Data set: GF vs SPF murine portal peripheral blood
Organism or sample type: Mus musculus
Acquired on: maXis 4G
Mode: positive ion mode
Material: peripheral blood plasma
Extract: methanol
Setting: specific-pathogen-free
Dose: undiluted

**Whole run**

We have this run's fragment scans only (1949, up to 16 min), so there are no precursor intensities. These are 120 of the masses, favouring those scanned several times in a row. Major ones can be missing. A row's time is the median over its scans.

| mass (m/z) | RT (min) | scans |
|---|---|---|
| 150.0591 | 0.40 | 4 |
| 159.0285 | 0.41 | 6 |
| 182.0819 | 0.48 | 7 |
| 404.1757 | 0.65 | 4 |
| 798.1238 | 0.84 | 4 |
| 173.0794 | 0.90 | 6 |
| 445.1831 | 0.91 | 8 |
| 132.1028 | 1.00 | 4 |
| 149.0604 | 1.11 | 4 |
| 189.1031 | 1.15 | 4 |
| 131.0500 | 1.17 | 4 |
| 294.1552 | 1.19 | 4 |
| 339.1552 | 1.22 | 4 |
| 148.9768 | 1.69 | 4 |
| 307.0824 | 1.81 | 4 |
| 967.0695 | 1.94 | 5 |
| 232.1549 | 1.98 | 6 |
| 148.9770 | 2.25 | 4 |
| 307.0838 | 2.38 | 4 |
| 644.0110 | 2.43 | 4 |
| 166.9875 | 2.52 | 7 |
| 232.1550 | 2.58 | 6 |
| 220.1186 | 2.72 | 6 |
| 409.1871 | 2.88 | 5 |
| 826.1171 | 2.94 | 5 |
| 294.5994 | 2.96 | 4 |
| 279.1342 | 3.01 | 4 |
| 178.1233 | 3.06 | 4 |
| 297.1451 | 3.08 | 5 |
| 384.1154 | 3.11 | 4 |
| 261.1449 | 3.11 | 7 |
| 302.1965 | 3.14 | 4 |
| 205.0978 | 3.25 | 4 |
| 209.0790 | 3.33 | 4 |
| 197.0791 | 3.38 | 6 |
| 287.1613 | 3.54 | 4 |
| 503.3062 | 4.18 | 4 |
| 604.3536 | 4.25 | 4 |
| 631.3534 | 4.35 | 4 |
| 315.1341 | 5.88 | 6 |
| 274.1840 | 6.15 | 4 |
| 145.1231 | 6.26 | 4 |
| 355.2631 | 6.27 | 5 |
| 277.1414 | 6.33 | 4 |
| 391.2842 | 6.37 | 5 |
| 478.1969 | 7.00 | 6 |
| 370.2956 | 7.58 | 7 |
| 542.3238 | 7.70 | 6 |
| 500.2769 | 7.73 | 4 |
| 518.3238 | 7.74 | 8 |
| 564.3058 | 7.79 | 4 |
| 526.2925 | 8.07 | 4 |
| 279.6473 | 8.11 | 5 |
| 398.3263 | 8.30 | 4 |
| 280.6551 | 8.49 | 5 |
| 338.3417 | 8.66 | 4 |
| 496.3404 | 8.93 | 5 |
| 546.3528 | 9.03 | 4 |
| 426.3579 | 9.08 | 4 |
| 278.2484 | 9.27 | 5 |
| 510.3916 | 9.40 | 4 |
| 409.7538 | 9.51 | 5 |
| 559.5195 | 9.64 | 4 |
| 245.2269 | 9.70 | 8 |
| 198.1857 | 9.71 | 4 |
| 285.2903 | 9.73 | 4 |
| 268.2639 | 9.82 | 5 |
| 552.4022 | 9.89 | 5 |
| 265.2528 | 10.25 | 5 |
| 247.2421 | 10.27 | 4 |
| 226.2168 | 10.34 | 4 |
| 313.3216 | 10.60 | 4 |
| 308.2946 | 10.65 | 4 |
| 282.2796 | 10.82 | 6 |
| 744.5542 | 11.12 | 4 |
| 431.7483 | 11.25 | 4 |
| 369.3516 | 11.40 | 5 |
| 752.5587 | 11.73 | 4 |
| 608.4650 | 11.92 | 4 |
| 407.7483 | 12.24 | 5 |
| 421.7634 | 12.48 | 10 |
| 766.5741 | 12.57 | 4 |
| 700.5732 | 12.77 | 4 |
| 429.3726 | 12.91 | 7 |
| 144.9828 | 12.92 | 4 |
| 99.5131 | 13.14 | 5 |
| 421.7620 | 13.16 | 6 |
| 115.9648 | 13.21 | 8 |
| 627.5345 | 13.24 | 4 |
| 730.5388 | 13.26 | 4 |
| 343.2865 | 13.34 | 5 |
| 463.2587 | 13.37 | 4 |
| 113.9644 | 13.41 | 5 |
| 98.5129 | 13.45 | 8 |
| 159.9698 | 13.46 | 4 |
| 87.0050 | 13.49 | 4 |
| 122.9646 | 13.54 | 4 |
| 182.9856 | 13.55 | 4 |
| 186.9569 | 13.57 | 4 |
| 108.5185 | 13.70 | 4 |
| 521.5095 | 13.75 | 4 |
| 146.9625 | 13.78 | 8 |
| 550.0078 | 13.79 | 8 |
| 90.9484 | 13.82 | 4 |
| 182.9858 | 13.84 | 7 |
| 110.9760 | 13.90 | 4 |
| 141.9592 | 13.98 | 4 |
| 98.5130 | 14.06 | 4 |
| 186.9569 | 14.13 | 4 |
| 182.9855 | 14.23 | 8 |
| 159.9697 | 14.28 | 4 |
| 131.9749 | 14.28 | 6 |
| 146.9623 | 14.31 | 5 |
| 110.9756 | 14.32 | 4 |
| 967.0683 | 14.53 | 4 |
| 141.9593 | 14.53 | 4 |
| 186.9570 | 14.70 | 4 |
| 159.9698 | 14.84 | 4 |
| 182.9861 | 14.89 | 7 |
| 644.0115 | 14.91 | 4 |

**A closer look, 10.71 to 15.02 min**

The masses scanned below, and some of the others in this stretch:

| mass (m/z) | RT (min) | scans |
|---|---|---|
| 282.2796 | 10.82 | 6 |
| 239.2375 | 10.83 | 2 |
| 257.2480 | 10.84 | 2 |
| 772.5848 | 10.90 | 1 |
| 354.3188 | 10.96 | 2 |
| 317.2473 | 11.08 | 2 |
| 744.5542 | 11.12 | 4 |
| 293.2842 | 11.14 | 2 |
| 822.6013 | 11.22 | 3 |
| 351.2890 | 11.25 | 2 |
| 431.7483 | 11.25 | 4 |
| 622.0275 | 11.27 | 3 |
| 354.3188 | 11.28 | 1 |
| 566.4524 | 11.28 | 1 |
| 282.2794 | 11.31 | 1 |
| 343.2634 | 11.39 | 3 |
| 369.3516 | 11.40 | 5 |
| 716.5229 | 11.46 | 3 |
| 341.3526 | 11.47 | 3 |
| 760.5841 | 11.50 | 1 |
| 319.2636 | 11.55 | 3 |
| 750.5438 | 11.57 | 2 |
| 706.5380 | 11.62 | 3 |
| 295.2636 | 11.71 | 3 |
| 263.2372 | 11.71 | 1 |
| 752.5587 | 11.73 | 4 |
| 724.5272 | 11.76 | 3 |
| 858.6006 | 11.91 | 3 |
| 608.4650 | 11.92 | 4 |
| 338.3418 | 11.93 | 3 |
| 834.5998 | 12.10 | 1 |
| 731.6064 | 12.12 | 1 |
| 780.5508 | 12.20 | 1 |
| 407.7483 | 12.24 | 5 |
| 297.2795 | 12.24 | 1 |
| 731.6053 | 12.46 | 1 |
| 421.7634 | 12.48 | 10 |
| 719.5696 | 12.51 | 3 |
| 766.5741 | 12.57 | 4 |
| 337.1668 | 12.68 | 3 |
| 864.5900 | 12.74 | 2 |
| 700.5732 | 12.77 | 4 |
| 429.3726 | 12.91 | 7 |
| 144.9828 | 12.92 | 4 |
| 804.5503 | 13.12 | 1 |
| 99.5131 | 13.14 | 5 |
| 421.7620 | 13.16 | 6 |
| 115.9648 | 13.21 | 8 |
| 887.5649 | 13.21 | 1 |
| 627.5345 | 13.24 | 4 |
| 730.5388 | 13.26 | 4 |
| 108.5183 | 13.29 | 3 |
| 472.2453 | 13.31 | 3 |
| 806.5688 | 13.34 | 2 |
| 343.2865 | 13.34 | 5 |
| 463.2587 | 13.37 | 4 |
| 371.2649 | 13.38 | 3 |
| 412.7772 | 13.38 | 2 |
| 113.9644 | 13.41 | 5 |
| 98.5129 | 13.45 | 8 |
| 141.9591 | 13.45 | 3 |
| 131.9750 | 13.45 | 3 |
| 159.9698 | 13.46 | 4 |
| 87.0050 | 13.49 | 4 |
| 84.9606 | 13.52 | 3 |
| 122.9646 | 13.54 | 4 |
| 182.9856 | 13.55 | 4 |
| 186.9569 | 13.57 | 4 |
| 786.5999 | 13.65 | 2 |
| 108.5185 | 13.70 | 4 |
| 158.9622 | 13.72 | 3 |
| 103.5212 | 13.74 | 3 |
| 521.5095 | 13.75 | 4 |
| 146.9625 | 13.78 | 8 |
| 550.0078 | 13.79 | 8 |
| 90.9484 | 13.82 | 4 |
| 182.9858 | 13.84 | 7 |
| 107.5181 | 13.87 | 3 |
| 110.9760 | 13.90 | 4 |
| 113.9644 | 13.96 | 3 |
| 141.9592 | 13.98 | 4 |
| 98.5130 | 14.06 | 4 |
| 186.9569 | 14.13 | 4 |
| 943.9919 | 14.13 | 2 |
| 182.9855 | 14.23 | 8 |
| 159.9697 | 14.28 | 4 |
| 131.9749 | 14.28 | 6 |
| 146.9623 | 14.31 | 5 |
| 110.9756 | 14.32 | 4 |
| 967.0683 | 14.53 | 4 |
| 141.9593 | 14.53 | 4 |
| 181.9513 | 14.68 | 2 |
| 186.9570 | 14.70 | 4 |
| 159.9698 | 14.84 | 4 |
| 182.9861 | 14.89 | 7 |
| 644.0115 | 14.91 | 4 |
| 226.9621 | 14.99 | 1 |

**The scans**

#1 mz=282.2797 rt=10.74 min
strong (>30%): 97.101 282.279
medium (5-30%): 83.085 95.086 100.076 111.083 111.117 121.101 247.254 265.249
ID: Fragments with one fitting formula: 111.117 C8H15+, 97.101 C7H13+, 95.086 C7H11+, 83.085 C6H11+.

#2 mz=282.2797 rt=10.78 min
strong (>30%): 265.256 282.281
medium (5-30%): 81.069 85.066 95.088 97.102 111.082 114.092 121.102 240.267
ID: The ion is C18H36NO+.

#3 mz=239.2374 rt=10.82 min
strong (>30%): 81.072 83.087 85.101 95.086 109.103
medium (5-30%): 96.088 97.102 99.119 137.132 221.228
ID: Ion C16H31O+, likely [M+H-H2O]+ of C16H32O2; structure open. Class: Fatty Acyls. This scan alone may not settle the call.
Peak assignments: 83.087 C6H11+; 85.101 C6H13+; 95.086 C7H11+; 97.102 C7H13+; 109.103 C8H13+; 137.132 C10H17+; 221.228 C16H29+ (loss of H2O)
Candidates for C16H32O2 [M+H-H2O]+, with the chance of each: Palmitic acid, CCCCCCCCCCCCCCCC(=O)O 0.42; 2,3-dimethyltetradecanoic acid, CCCCCCCCCCCC(C)C(C)C(=O)O 0.03; none of these 0.55

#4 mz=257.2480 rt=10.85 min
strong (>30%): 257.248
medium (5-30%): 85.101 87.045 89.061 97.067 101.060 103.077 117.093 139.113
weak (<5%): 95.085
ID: The ion is C16H33O2+.

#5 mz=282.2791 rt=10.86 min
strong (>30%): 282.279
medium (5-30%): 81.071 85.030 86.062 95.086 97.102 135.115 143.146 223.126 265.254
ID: Mass differences fit NH3 to 265.254. Fragments with one fitting formula: 97.102 C7H13+, 95.086 C7H11+, 81.071 C6H9+.

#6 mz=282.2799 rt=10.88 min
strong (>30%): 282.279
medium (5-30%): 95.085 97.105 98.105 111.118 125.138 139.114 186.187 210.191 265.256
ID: Fragments with one fitting formula: 95.085 C7H11+.

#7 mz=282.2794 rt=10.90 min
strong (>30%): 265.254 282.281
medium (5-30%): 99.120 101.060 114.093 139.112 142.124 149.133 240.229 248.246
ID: Ion C18H36NO+, likely [M+H]+ of C18H35NO; structure open.

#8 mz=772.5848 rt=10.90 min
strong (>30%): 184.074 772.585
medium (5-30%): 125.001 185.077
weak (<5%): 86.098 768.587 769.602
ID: The ion is C43H83NO8P+.
Peak assignments: 125.001 C2H6O4P+; 184.074 C5H15NO4P+; 772.585 precursor

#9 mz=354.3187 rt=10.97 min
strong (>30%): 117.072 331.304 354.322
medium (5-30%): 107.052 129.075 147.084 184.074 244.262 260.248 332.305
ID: Unassigned.

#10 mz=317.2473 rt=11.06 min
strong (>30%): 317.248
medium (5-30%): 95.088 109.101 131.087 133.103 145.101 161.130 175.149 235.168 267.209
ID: The ion is C21H33O2+.

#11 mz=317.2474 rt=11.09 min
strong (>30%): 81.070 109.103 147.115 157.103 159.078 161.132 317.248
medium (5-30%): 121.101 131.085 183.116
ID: The ion is C21H33O2+.

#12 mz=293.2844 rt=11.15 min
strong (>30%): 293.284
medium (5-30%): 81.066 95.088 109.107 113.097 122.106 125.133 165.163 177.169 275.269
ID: Tentative composition C20H37O+.

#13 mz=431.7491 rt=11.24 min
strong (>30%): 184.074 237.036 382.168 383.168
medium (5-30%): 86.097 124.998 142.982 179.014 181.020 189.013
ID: Fragments with one fitting formula: 86.097 C5H12N+.

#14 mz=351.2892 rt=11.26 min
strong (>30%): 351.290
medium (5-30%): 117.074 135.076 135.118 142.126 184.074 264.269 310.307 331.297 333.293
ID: Fragments with one fitting formula: 135.118 C10H15+.

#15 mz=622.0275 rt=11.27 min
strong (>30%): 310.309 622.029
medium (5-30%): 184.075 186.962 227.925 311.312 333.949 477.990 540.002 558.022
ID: Unassigned.

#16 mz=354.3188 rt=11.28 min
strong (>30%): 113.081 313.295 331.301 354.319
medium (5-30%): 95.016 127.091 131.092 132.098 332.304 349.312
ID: Unassigned.

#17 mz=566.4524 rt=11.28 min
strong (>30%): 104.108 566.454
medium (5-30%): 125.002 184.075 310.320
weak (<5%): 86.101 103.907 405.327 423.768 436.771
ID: A weak lead: PC O-22:0, C30H64NO6P, [M+H]+.
Peak assignments: 104.108 C5H14NO+; 184.075 C5H15NO4P+; 566.454 precursor

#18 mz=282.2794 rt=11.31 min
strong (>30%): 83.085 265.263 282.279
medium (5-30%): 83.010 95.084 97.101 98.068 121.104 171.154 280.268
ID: Fragments with one fitting formula: 97.101 C7H13+.

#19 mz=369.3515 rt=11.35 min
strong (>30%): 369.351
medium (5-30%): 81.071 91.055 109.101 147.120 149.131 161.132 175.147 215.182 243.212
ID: Fragments with one fitting formula: 91.055 C7H7+, 81.071 C6H9+. Often a marker: 91.055 (benzyl or tropylium); isomers are possible.

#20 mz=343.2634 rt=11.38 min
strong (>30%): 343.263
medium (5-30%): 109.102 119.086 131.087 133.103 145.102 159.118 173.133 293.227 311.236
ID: The ion is C23H35O2+. This scan alone may not settle the call.
Peak assignments: 109.102 C8H13+; 119.086 C9H11+; 131.087 C10H11+; 145.102 C11H13+; 159.118 C12H15+; 173.133 C13H17+; 293.227 C22H29+; 343.263 precursor

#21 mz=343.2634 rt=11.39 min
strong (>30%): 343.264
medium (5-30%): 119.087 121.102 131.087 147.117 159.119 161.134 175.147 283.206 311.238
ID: Tentative composition C23H35O2+.
Peak assignments: 119.087 C9H11+; 121.102 C9H13+; 131.087 C10H11+; 147.117 C11H15+; 161.134 C12H17+; 283.206 C20H27O+ (loss of C3H8O); 311.238 C22H31O+ (loss of CH4O); 343.264 precursor

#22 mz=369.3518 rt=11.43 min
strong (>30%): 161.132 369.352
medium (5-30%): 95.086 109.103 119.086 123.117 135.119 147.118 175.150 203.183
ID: The ion is C27H45+. This scan alone may not settle the call.

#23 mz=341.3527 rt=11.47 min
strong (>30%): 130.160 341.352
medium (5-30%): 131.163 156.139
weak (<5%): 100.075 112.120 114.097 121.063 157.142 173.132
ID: Tentative composition C21H45N2O+. This scan alone may not settle the call.
Peak assignments: 130.160 C8H20N+; 156.139 C9H18NO+; 341.352 precursor
Candidates for C21H44N2O [M+H]+, with the chance of each: 1-dodecyl-3-(2,2,3,3-tetramethylbutyl)urea, CCCCCCCCCCCCNC(=O)NCC(C)(C)C(C)(C)C 0.13; 1-dodecyl-3-octylurea, CCCCCCCCCCCCNC(=O)NCCCCCCCC 0.04; none of these 0.83

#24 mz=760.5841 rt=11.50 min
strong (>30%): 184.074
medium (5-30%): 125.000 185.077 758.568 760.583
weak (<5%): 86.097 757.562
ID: Level 3: PC 34:1 | C42H82NO8P | [M+H]+.
Peak assignments: 125.000 C2H6O4P+; 184.074 C5H15NO4P+; 760.583 precursor

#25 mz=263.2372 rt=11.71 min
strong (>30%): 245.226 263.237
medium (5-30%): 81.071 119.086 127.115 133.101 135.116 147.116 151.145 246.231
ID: Fragments with one fitting formula: 133.101 C10H13+, 119.086 C9H11+, 81.071 C6H9+.

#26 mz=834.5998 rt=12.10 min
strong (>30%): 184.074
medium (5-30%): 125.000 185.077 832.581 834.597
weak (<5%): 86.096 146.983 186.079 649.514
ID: Lipid PC 40:6 (C48H84NO8P, [M+H]+); chains and positions are not fixed.
Peak assignments: 125.000 C2H6O4P+; 184.074 C5H15NO4P+; 834.597 precursor

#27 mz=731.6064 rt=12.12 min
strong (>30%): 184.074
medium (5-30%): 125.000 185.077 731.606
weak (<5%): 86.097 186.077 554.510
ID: Fragments are those of a sphingomyelin. Mass fits SM 36:1;O2, C41H83N2O6P, as [M+H]+. Only the total of carbons and double bonds is known.
Peak assignments: 125.000 C2H6O4P+; 184.074 C5H15NO4P+; 731.606 precursor

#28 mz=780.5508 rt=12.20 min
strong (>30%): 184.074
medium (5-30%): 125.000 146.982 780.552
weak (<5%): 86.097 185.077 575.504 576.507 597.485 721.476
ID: Ion C44H79NO8P+, likely [M+H]+ of C44H78NO8P; structure open. Class: Glycerophospholipids.
Peak assignments: 86.097 C5H12N+; 125.000 C2H6O4P+; 184.074 C5H15NO4P+; 780.552 precursor

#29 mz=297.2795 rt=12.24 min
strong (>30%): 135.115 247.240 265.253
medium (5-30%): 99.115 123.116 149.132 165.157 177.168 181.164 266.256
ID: Tentative composition C19H37O2+. Some main peaks are unassigned, so the spectrum may be mixed.

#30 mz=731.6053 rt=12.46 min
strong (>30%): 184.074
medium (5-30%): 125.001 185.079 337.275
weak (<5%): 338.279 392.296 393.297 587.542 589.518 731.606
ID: SM 36:1;O2, C41H83N2O6P, [M+H]+; sphingomyelin by its class-specific fragments. Only the total of carbons and double bonds is known.
Peak assignments: 125.001 C2H6O4P+; 184.074 C5H15NO4P+; 337.275 C21H37O3+; 731.606 precursor

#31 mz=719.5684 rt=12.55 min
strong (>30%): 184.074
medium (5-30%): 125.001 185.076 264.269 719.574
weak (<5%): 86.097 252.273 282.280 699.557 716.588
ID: Ion C39H80N2O7P+, likely [M+H]+ of C39H79N2O7P; structure open.
Peak assignments: 125.001 C2H6O4P+; 184.074 C5H15NO4P+; 264.269 C18H34N+; 719.574 precursor

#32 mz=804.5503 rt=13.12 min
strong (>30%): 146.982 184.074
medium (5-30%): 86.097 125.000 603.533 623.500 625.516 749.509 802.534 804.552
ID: Ion C46H79NO8P+, likely [M+H]+ of C46H78NO8P; structure open. This scan alone may not settle the call.
Peak assignments: 86.097 C5H12N+; 125.000 C2H6O4P+; 184.074 C5H15NO4P+; 804.552 precursor

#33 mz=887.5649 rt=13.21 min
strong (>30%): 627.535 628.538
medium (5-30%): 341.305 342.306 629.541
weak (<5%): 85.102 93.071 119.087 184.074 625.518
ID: Ion C47H84O13P+, likely [M+H]+ of C47H83O13P; structure open. Class: Glycerophospholipids.
Peak assignments: 85.102 C6H13+; 119.087 C9H11+; 341.305 C21H41O3+; 625.518 C34H74O7P+; 627.535 C41H71O4+

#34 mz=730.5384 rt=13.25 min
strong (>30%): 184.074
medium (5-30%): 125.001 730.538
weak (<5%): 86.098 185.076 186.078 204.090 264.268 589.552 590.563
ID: phosphatidylcholine; PC 32:2; C40H76NO8P; [M+H]+.
Peak assignments: 125.001 C2H6O4P+; 184.074 C5H15NO4P+; 730.538 precursor

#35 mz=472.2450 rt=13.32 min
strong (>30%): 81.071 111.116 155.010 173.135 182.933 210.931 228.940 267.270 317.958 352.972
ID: Fragments with one fitting formula: 81.071 C6H9+.

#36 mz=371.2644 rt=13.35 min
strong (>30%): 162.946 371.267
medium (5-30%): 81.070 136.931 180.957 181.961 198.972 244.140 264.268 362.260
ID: Fragments with one fitting formula: 81.070 C6H9+.

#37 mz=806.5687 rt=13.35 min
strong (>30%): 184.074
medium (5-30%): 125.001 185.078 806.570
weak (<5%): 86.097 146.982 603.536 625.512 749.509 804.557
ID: Ion C46H81NO8P+, likely [M+H]+ of C46H80NO8P; structure open. Class: Glycerophospholipids.
Peak assignments: 125.001 C2H6O4P+; 184.074 C5H15NO4P+; 806.570 precursor

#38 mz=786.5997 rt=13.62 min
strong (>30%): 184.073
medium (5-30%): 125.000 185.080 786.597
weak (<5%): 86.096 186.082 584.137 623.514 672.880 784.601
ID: The ion is C44H85NO8P+. This scan alone may not settle the call.
Peak assignments: 125.000 C2H6O4P+; 786.597 precursor

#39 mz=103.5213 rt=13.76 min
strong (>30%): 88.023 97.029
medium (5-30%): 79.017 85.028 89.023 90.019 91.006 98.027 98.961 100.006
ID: No annotation.

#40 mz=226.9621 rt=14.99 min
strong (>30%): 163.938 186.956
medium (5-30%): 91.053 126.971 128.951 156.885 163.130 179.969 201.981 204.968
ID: Reads as inorganic or metal-containing ion.

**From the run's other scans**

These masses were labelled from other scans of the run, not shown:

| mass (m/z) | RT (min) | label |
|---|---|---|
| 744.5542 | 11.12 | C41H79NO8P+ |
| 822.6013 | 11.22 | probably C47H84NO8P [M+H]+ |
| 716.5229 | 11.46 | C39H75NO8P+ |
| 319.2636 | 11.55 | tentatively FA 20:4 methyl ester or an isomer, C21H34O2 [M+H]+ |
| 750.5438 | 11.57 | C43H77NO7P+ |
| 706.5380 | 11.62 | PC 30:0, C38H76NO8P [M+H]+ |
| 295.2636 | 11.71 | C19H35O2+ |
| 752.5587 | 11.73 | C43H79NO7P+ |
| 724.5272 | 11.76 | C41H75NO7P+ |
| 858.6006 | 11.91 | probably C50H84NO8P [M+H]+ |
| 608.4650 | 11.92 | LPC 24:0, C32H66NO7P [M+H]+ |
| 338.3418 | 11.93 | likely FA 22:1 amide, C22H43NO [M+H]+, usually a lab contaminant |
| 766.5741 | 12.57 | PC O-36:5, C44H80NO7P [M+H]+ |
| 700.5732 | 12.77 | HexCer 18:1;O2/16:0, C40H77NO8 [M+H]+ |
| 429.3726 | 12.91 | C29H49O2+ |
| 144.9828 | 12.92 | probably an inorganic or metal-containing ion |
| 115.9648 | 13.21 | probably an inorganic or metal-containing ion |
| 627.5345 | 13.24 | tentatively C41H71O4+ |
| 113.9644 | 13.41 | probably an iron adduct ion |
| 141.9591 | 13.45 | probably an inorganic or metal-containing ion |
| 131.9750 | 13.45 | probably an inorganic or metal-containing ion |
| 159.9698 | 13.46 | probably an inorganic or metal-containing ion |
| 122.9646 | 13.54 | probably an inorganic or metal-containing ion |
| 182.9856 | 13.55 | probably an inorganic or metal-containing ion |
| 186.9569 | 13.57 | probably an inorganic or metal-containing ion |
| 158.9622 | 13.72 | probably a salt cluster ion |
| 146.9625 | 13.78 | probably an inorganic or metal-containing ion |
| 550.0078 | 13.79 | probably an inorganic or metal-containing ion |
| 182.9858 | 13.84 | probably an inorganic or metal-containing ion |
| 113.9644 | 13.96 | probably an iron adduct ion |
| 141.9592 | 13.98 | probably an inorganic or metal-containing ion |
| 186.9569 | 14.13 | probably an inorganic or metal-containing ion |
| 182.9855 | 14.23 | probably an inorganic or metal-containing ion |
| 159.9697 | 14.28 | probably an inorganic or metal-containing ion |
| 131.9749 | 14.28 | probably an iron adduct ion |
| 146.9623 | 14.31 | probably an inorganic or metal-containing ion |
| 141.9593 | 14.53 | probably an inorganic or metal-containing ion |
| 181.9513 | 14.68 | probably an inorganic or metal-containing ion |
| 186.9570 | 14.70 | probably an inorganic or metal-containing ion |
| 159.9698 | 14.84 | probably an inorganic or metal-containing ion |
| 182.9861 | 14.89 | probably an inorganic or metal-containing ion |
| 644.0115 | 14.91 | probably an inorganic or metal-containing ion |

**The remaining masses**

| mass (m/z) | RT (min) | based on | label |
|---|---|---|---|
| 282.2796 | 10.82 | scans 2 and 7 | probably C18H35NO [M+H]+ |
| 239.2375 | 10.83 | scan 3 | probably C16H32O2 [M+H-H2O]+ |
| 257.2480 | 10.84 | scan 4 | probably C16H33O2+ |
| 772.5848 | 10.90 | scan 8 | C43H83NO8P+ |
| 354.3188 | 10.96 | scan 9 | unknown |
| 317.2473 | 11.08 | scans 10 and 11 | probably C21H33O2+ |
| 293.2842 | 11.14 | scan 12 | tentatively C20H37O+ |
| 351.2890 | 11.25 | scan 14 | unknown |
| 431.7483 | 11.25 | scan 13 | unknown |
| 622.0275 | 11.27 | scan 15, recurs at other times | unknown (perhaps background, or a peak's tail) |
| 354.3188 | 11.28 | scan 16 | unknown |
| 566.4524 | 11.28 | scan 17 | tentatively PC O-22:0, C30H64NO6P [M+H]+ |
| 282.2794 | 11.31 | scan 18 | unknown |
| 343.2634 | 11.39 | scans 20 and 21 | probably C23H35O2+ |
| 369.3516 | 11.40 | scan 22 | probably C27H45+ |
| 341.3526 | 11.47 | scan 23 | tentatively C21H45N2O+ |
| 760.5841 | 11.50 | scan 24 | PC 34:1, C42H82NO8P [M+H]+ |
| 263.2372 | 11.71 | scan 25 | unknown |
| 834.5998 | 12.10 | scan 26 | PC 40:6, C48H84NO8P [M+H]+ |
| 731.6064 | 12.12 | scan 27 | SM 36:1;O2, C41H83N2O6P [M+H]+ |
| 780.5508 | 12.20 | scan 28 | probably C44H78NO8P [M+H]+ |
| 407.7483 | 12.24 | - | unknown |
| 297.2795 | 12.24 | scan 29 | tentatively C19H37O2+ (the spectrum may be mixed) |
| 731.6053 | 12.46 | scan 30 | SM 36:1;O2, C41H83N2O6P [M+H]+ |
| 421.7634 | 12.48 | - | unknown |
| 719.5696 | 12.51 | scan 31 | probably C39H79N2O7P [M+H]+ |
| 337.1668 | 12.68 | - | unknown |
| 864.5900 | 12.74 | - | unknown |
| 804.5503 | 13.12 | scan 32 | probably C46H78NO8P [M+H]+ |
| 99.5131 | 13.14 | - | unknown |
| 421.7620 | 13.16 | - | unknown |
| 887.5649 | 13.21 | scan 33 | probably C47H83O13P [M+H]+ |
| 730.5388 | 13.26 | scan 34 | PC 32:2, C40H76NO8P [M+H]+ |
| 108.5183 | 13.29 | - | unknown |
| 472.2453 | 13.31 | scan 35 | unknown |
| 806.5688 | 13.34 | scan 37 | probably C46H80NO8P [M+H]+ |
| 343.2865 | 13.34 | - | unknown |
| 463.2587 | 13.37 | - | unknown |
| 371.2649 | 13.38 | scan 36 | unknown |
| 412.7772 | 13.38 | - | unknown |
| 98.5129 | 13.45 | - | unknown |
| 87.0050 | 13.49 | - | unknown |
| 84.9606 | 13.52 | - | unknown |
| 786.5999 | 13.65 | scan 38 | probably C44H85NO8P+ |
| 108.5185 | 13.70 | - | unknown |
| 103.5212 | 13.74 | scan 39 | unknown |
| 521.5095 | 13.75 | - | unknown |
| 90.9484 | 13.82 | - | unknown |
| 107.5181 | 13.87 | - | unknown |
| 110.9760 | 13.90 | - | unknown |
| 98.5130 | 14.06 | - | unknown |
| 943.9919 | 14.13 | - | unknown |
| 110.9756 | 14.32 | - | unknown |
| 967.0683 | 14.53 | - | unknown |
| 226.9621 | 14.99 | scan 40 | probably an inorganic or metal-containing ion |